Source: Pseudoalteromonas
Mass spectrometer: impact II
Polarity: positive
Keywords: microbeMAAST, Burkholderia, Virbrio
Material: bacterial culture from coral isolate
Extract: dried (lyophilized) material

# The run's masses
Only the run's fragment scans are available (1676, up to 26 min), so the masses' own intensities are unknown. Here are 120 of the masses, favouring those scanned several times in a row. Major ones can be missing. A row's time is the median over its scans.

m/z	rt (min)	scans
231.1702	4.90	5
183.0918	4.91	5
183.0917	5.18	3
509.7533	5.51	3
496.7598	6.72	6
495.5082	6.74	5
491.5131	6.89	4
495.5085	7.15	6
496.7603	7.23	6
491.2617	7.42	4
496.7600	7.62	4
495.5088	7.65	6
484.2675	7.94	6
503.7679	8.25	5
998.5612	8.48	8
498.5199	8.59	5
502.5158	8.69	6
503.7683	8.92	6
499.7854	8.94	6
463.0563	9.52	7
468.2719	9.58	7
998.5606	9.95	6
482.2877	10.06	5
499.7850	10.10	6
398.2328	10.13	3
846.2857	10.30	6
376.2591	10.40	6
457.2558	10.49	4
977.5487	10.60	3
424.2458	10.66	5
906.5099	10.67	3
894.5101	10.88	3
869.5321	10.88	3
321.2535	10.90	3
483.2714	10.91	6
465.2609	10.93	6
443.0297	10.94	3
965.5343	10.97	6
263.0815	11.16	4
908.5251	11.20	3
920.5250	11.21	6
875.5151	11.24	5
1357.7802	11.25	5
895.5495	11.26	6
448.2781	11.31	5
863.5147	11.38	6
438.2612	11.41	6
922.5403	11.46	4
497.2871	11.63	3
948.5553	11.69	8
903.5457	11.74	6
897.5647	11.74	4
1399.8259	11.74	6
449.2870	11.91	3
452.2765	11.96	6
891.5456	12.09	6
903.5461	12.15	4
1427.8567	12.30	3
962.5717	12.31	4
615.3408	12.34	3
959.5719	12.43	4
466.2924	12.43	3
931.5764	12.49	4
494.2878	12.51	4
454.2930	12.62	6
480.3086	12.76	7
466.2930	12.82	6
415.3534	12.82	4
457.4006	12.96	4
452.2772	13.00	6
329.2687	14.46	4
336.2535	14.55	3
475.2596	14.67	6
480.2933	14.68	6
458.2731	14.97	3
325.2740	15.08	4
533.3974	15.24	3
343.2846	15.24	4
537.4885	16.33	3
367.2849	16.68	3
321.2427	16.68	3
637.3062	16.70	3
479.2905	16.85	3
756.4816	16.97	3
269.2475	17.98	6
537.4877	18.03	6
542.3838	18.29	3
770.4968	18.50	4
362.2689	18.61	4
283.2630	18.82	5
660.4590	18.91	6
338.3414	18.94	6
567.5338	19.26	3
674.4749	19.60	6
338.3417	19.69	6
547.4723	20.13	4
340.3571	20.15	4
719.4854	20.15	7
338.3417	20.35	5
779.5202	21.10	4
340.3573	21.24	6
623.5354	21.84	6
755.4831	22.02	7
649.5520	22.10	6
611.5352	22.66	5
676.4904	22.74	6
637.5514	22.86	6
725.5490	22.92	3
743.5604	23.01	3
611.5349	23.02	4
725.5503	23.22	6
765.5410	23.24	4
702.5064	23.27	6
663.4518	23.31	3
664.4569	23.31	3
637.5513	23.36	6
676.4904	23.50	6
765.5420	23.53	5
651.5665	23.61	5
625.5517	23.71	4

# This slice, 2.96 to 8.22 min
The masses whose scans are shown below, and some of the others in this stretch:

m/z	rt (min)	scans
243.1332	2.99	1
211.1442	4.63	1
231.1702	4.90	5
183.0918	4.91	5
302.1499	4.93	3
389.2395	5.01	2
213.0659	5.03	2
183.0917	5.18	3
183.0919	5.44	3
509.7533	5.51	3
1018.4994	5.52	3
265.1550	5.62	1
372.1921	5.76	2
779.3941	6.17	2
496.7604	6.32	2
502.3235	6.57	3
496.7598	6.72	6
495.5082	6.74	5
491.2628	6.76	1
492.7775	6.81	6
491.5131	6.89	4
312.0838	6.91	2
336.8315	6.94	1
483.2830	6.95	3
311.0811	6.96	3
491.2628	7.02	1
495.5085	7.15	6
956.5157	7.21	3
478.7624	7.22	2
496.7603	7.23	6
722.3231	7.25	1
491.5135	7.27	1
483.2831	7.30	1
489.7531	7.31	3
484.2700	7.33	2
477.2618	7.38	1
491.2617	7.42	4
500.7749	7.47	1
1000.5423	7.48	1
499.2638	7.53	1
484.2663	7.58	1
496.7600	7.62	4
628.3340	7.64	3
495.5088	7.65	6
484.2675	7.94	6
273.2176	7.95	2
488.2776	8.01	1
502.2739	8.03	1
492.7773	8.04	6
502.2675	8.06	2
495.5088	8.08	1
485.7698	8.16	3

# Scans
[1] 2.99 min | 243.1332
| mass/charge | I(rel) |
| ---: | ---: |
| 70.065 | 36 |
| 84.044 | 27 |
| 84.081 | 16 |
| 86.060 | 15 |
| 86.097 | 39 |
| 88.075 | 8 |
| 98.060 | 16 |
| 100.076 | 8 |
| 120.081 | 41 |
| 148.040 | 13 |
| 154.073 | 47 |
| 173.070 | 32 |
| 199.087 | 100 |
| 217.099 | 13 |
Fragments with one fitting formula: 120.081 C8H10N+, 100.076 C5H10NO+, 98.060 C5H8NO+, 88.075 C4H10NO+, 86.097 C5H12N+, 86.060 C4H8NO+, 84.081 C5H10N+, 84.044 C4H6NO+, 70.065 C4H8N+. Commonly read as 120.081 (phenylalanine immonium), 86.097 (leucine or isoleucine immonium), 84.081 (lysine or pipecolate immonium), though other structures fit.

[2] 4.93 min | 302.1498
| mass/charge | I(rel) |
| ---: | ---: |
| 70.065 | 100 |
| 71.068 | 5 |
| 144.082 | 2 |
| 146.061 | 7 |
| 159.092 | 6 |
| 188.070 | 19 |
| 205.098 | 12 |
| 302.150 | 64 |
Ion C16H20N3O3+, likely [M+H]+ of C16H19N3O3; structure open. Estimated probability 0.98.
Candidates for C16H19N3O3 [M+H]+, with the chance of each:
  53% prolyltryptophan, O=C(O)C(Cc1c[nH]c2ccccc12)NC(=O)C1CCCN1
  47% something else
Peak assignments:
  m/z 70.065 C4H8N+
  m/z 159.092 C10H11N2+
  m/z 188.070 C11H10NO2+
  m/z 205.098 C11H13N2O2+
  m/z 302.150 precursor

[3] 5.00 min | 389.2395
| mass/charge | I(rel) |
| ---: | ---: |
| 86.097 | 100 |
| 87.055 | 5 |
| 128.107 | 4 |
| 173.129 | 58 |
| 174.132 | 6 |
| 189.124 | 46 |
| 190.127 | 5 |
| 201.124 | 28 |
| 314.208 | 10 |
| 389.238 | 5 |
Ion C17H33N4O6+, likely [M+H]+ of C17H32N4O6; structure open. Estimated probability 0.98.
Candidates for C17H32N4O6 [M+H]+, with the chance of each:
  12% CC(C)CC(NC(=O)C(N)CO)C(=O)NC(CC(C)C)C(=O)NCC(=O)O (in silico)
  3% CCC(C)C(NC(=O)C(N)CO)C(=O)NC(CC(C)C)C(=O)NCC(=O)O (in silico)
  85% something else
Peak assignments:
  m/z 86.097 C5H12N+
  m/z 87.055 C3H7N2O+
  m/z 128.107 C7H14NO+
  m/z 173.129 C8H17N2O2+
  m/z 189.124 C8H17N2O3+
  m/z 201.124 C9H17N2O3+
  m/z 314.208 C15H28N3O4+
  m/z 389.238 precursor

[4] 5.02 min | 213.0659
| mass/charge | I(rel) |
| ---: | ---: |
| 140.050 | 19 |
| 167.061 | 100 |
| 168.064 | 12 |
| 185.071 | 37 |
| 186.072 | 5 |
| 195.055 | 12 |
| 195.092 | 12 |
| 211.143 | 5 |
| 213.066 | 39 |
Ion C12H9N2O2+, likely [M+H]+ of C12H8N2O2; structure open. Estimated probability 0.99.
Candidates for C12H8N2O2 [M+H]+, with the chance of each:
  43% 9H-pyrido[3,4-b]indole-3-carboxylic acid, O=C(O)c1cc2c(cn1)[nH]c1ccccc12
  5% 9H-Pyrido[3,4-b]indole-1-carboxylic acid, O=C(O)c1nccc2c1[nH]c1ccccc12
  52% something else
Peak assignments:
  m/z 140.050 C10H6N+
  m/z 167.061 C11H7N2+
  m/z 185.071 C11H9N2O+
  m/z 195.055 C12H7N2O+
  m/z 213.066 precursor

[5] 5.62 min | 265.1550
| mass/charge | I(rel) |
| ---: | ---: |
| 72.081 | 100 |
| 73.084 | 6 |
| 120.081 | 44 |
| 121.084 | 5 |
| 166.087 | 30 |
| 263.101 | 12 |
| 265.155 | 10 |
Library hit: Valylphenylalanine; C14H20N2O3; [M+H]+; CC(C)C(N)C(=O)NC(Cc1ccccc1)C(=O)O.
Peak assignments:
  m/z 72.081 C4H10N+ valine immonium
  m/z 120.081 C8H10N+ phenylalanine immonium
  m/z 166.087 C9H12NO2+ (*NC(Cc1ccccc1)C(=O)O)
  m/z 265.155 precursor

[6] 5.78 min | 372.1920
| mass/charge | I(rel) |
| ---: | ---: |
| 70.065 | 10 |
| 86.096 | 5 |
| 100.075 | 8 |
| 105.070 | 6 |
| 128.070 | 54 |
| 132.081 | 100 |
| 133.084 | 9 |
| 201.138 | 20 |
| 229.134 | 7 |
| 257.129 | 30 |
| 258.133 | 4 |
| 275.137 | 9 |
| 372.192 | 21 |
Ion C20H26N3O4+, likely [M+H]+ of C20H25N3O4; structure open. Estimated probability 0.92. Class: Carboxylic acids and derivatives.
Peak assignments:
  m/z 70.065 C4H8N+
  m/z 86.096 C5H12N+
  m/z 100.075 C5H10NO+
  m/z 105.070 C8H9+
  m/z 128.070 C6H10NO2+
  m/z 132.081 C9H10N+
  m/z 201.138 C13H17N2+
  m/z 229.134 C14H17N2O+
  m/z 257.129 C15H17N2O2+
  m/z 372.192 precursor

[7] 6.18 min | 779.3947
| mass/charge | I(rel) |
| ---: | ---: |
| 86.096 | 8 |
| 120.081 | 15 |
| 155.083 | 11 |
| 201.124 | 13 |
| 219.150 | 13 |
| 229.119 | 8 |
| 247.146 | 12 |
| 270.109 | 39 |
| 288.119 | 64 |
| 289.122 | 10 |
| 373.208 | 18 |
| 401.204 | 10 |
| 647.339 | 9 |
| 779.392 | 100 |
Fragments with one fitting formula: 120.081 C8H10N+, 86.096 C5H12N+. Commonly read as 120.081 (phenylalanine immonium), though other structures fit.

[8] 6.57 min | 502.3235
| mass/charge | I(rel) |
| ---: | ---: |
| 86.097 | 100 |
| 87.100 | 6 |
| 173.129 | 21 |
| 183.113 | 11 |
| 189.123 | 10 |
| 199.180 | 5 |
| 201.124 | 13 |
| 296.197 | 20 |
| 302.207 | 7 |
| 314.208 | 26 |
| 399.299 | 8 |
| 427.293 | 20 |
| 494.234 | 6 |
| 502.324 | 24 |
Ion C23H44N5O7+, likely [M+H]+ of C23H43N5O7; structure open. Estimated probability 1.00.
Peak assignments:
  m/z 86.097 C5H12N+
  m/z 173.129 C8H17N2O2+
  m/z 183.113 C9H15N2O2+
  m/z 189.123 C8H17N2O3+
  m/z 199.180 C11H23N2O+
  m/z 296.197 C15H26N3O3+
  m/z 302.207 C14H28N3O4+
  m/z 314.208 C15H28N3O4+
  m/z 502.324 precursor

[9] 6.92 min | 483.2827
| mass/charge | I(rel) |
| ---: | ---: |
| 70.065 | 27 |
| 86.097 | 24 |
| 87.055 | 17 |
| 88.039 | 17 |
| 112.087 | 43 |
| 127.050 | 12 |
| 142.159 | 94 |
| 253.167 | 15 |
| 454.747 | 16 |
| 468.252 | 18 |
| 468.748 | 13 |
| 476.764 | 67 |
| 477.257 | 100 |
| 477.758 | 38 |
Fragments with one fitting formula: 142.159 C9H20N+, 127.050 C5H7N2O2+, 88.039 C3H6NO2+, 87.055 C3H7N2O+, 86.097 C5H12N+, 70.065 C4H8N+. Commonly read as 86.097 (leucine or isoleucine immonium), 70.065 (proline immonium), though other structures fit.

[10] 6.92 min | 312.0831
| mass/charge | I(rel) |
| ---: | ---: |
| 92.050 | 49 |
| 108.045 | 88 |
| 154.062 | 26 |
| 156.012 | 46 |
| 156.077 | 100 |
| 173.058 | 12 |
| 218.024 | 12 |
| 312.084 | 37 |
Candidate ion formulas, none certain: C12H14N3O7+, score 0.52; C13H18N3O2S2+, score 0.48. If right, neutral C12H13N3O7, [M+H]+. If C12H14N3O7+: fragment formulas: 156.077 C6H10N3O2+, 154.062 C6H8N3O2+, 108.045 C6H6NO+, 92.050 C6H6N+.

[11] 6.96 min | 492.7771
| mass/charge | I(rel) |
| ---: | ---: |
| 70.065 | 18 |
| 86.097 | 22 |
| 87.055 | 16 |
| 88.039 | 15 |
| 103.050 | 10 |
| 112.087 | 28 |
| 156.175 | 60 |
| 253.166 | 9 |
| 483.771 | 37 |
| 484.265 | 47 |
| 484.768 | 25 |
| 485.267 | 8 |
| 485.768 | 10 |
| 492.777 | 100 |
Fragments with one fitting formula: 156.175 C10H22N+, 112.087 C5H10N3+, 103.050 C3H7N2O2+, 88.039 C3H6NO2+, 87.055 C3H7N2O+, 86.097 C5H12N+, 70.065 C4H8N+. Commonly read as 86.097 (leucine or isoleucine immonium), 70.065 (proline immonium), though other structures fit.

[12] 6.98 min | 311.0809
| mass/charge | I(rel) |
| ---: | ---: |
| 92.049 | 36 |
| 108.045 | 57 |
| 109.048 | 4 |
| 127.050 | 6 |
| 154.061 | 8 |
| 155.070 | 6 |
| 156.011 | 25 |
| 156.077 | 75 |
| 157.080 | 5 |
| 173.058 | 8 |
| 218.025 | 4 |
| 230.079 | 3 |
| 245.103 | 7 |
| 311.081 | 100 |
Likely Sulfadimethoxine, COc1cc(NS(=O)(=O)c2ccc(N)cc2)nc(OC)n1 (C12H14N4O4S, [M+H]+). Estimated probability 0.79.
Candidates for C12H14N4O4S [M+H]+, with the chance of each:
  79% Sulfadimethoxine, COc1cc(NS(=O)(=O)c2ccc(N)cc2)nc(OC)n1
  9% sulphamoprine, COc1cc(OC)nc(NS(=O)(=O)c2ccc(N)cc2)n1
  5% Sulfadoxine, COc1ncnc(NS(=O)(=O)c2ccc(N)cc2)c1OC
  7% something else
Peak assignments:
  m/z 92.049 C6H6N+ (*c1ccc(N)cc1)
  m/z 108.045 C6H6NO+
  m/z 127.050 C5H7N2O2+
  m/z 154.061 C6H8N3O2+ (*Nc1cc(OC)nc(OC)n1)
  m/z 155.070 C8H11O3+
  m/z 156.011 C6H6NO2S+ (*S(=O)(=O)c1ccc(N)cc1)
  m/z 156.077 C6H10N3O2+ (*Nc1cc(OC)nc(OC)n1)
  m/z 173.058 C9H7N3O+•
  m/z 245.103 C12H13N4O2+
  m/z 311.081 precursor

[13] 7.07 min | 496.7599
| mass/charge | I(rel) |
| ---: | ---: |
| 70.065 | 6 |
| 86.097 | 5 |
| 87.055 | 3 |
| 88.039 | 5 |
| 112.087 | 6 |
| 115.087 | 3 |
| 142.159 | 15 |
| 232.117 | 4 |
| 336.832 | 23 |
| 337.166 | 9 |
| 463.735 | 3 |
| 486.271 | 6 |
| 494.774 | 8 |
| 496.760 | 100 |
Fragments with one fitting formula: 142.159 C9H20N+, 115.087 C5H11N2O+, 88.039 C3H6NO2+, 87.055 C3H7N2O+, 86.097 C5H12N+, 70.065 C4H8N+. Commonly read as 86.097 (leucine or isoleucine immonium), 70.065 (proline immonium), though other structures fit.

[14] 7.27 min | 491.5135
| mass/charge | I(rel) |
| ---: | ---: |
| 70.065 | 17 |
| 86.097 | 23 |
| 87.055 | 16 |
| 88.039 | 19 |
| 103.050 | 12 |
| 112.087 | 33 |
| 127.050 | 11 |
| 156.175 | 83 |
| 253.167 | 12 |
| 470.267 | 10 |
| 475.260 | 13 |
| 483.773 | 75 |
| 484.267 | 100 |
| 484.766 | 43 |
Fragments with one fitting formula: 156.175 C10H22N+, 127.050 C5H7N2O2+, 103.050 C3H7N2O2+, 88.039 C3H6NO2+, 87.055 C3H7N2O+, 86.097 C5H12N+, 70.065 C4H8N+. Commonly read as 86.097 (leucine or isoleucine immonium), 70.065 (proline immonium), though other structures fit.

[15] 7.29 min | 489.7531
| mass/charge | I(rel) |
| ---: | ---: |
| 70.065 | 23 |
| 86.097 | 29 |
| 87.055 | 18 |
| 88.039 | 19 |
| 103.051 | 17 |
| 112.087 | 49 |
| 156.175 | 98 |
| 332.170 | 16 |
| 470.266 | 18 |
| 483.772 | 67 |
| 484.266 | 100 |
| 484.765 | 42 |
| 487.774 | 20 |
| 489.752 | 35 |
Fragments with one fitting formula: 156.175 C10H22N+, 103.051 C3H7N2O2+, 88.039 C3H6NO2+, 87.055 C3H7N2O+, 86.097 C5H12N+, 70.065 C4H8N+. Commonly read as 86.097 (leucine or isoleucine immonium), 70.065 (proline immonium), though other structures fit.

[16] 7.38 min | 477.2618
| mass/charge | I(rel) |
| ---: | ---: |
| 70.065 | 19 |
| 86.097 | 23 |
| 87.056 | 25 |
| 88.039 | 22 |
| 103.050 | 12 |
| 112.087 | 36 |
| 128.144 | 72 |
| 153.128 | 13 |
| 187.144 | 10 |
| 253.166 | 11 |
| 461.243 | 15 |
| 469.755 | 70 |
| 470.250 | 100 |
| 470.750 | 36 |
Fragments with one fitting formula: 153.128 C10H17O+, 128.144 C8H18N+, 112.087 C5H10N3+, 103.050 C3H7N2O2+, 88.039 C3H6NO2+, 87.056 C3H7N2O+, 86.097 C5H12N+, 70.065 C4H8N+. Commonly read as 86.097 (leucine or isoleucine immonium), 70.065 (proline immonium), though other structures fit.

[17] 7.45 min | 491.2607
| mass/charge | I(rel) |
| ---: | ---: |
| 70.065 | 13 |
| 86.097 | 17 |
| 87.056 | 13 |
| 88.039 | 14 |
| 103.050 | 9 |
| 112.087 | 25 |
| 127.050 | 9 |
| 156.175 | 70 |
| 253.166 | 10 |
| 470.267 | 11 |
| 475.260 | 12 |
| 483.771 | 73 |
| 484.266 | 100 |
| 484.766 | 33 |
Fragments with one fitting formula: 156.175 C10H22N+, 127.050 C5H7N2O2+, 103.050 C3H7N2O2+, 88.039 C3H6NO2+, 87.056 C3H7N2O+, 86.097 C5H12N+, 70.065 C4H8N+. Commonly read as 86.097 (leucine or isoleucine immonium), though other structures fit.

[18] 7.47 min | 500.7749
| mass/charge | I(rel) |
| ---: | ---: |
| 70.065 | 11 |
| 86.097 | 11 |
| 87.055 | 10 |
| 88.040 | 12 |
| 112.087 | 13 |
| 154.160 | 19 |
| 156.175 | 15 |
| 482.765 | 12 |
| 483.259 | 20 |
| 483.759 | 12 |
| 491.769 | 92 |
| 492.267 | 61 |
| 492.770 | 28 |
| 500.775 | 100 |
Precursor loses H2O to 482.765. Fragments with one fitting formula: 156.175 C10H22N+, 87.055 C3H7N2O+, 86.097 C5H12N+, 70.065 C4H8N+.

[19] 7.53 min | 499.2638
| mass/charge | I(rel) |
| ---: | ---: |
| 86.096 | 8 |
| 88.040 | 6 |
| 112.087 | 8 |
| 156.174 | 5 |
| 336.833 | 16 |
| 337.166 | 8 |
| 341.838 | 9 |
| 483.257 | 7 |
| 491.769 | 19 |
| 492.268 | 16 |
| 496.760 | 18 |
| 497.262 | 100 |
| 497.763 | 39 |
Fragments with one fitting formula: 156.174 C10H22N+, 112.087 C5H10N3+, 88.040 C3H6NO2+, 86.096 C5H12N+.

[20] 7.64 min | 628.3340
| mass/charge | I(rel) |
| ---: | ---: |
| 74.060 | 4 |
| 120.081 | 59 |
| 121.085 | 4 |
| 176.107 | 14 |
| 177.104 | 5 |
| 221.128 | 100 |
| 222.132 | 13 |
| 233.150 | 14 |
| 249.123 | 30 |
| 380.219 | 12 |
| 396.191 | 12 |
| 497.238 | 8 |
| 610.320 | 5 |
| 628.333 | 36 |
Ion C32H46N5O8+, likely [M+H]+ of C32H45N5O8; structure open. Estimated probability 0.99.
Candidates for C32H45N5O8 [M+H]+, with the chance of each:
  9% CC(C)CC(NC(=O)C(NC(=O)C(Cc1ccccc1)NC(=O)C(Cc1ccccc1)NC(=O)C(N)C(C)O)C(C)O)C(=O)O (in silico)
  8% CCC(C)C(NC(=O)C(NC(=O)C(Cc1ccccc1)NC(=O)C(Cc1ccccc1)NC(=O)C(N)C(C)O)C(C)O)C(=O)O (in silico)
  83% something else
Peak assignments:
  m/z 74.060 C3H8NO+
  m/z 120.081 C8H10N+
  m/z 176.107 C11H14NO+
  m/z 221.128 C12H17N2O2+
  m/z 233.150 C10H21N2O4+
  m/z 249.123 C13H17N2O3+
  m/z 396.191 C22H26N3O4+
  m/z 497.238 C26H33N4O6+
  m/z 628.333 precursor

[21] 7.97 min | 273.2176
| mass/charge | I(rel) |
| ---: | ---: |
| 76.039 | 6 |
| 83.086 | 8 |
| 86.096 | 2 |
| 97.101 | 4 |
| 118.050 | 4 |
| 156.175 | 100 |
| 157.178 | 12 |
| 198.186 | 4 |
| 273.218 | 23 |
Ion C14H29N2O3+, likely [M+H]+ of C14H28N2O3; structure open. Estimated probability 0.99. Class: Carboxylic acids and derivatives.
Candidates for C14H28N2O3 [M+H]+, with the chance of each:
  21% CCCCCCCCCC(N)CC(=O)NCC(=O)O (in silico)
  79% something else
Peak assignments:
  m/z 76.039 C2H6NO2+
  m/z 83.086 C6H11+
  m/z 97.101 C7H13+
  m/z 156.175 C10H22N+
  m/z 198.186 C12H24NO+
  m/z 273.218 precursor

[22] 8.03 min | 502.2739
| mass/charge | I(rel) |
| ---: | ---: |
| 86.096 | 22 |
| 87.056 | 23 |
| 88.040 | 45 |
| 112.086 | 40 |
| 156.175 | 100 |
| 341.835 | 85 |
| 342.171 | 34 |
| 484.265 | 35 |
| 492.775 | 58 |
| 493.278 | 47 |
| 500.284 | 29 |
Fragments with one fitting formula: 156.175 C10H22N+, 112.086 C5H10N3+, 86.096 C5H12N+. Commonly read as 86.096 (leucine or isoleucine immonium), though other structures fit.

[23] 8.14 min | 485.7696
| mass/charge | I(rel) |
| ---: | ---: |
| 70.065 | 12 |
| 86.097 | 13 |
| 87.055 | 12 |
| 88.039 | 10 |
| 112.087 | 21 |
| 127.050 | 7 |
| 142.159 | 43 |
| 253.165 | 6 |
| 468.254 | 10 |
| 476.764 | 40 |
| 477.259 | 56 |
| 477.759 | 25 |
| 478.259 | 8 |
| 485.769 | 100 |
Fragments with one fitting formula: 142.159 C9H20N+, 127.050 C5H7N2O2+, 112.087 C5H10N3+, 88.039 C3H6NO2+, 87.055 C3H7N2O+, 86.097 C5H12N+, 70.065 C4H8N+. Commonly read as 86.097 (leucine or isoleucine immonium), 70.065 (proline immonium), though other structures fit.

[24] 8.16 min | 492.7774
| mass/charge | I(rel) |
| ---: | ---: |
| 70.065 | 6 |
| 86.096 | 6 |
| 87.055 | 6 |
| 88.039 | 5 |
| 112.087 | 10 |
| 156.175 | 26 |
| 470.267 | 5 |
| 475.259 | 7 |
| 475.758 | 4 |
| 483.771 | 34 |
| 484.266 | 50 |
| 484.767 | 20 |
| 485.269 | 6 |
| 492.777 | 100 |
Fragments with one fitting formula: 156.175 C10H22N+, 112.087 C5H10N3+, 88.039 C3H6NO2+, 87.055 C3H7N2O+, 86.096 C5H12N+, 70.065 C4H8N+.

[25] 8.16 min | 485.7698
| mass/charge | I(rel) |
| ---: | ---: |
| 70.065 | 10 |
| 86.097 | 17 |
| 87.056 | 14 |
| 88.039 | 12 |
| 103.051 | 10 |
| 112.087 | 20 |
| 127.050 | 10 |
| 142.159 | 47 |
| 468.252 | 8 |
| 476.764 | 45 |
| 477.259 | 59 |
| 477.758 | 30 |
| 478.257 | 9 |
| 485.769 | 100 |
Fragments with one fitting formula: 142.159 C9H20N+, 127.050 C5H7N2O2+, 112.087 C5H10N3+, 103.051 C3H7N2O2+, 88.039 C3H6NO2+, 87.056 C3H7N2O+, 86.097 C5H12N+, 70.065 C4H8N+. Commonly read as 86.097 (leucine or isoleucine immonium), 70.065 (proline immonium), though other structures fit.

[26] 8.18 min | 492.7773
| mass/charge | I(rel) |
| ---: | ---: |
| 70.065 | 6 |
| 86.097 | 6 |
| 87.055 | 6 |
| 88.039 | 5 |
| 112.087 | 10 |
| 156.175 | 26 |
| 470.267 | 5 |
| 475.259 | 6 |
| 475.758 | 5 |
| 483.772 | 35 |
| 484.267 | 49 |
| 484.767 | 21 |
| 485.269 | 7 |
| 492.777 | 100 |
Fragments with one fitting formula: 156.175 C10H22N+, 112.087 C5H10N3+, 88.039 C3H6NO2+, 87.055 C3H7N2O+, 86.097 C5H12N+, 70.065 C4H8N+.

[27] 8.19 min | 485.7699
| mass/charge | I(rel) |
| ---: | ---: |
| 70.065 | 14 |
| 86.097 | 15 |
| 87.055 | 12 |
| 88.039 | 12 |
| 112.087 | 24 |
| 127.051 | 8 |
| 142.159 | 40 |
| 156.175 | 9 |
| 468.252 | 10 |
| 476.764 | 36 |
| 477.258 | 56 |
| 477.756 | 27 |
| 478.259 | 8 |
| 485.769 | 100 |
Fragments with one fitting formula: 156.175 C10H22N+, 142.159 C9H20N+, 112.087 C5H10N3+, 88.039 C3H6NO2+, 87.055 C3H7N2O+, 86.097 C5H12N+, 70.065 C4H8N+. Commonly read as 86.097 (leucine or isoleucine immonium), 70.065 (proline immonium), though other structures fit.

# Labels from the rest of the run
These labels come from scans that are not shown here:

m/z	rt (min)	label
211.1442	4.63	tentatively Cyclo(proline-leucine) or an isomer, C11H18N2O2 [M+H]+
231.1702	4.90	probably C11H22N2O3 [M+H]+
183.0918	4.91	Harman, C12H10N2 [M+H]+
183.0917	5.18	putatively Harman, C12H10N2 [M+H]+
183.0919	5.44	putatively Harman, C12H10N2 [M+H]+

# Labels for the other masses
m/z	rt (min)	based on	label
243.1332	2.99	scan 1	unknown
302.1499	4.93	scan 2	probably C16H19N3O3 [M+H]+
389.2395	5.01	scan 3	probably C17H32N4O6 [M+H]+
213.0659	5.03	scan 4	probably C12H8N2O2 [M+H]+
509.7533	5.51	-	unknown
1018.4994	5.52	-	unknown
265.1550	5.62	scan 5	putatively Valylphenylalanine, C14H20N2O3 [M+H]+
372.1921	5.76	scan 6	probably C20H25N3O4 [M+H]+
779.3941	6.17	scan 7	unknown
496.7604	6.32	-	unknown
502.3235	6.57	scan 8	probably C23H43N5O7 [M+H]+
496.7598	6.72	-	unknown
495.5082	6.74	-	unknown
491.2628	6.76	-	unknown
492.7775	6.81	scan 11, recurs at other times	unknown (perhaps background, or a peak's tail)
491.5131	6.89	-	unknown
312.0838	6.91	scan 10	unknown
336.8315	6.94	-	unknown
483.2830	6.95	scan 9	unknown
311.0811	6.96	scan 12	likely Sulfadimethoxine, C12H14N4O4S [M+H]+, often an added standard
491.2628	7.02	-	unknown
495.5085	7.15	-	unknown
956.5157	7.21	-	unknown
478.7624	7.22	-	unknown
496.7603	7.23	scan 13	unknown
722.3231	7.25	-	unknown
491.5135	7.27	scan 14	unknown
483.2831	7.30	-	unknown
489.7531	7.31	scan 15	unknown
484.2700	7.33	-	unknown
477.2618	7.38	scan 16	unknown
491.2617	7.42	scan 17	unknown
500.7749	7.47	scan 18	unknown
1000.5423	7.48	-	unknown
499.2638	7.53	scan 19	unknown
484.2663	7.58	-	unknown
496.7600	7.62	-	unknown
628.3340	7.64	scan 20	probably C32H45N5O8 [M+H]+
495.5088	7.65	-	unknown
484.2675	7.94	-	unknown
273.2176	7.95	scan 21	probably C14H28N2O3 [M+H]+
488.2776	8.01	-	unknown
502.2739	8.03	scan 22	unknown
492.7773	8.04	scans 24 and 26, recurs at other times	unknown (perhaps background, or a peak's tail)
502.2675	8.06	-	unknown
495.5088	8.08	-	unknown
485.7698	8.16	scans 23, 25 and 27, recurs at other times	unknown (perhaps background, or a peak's tail)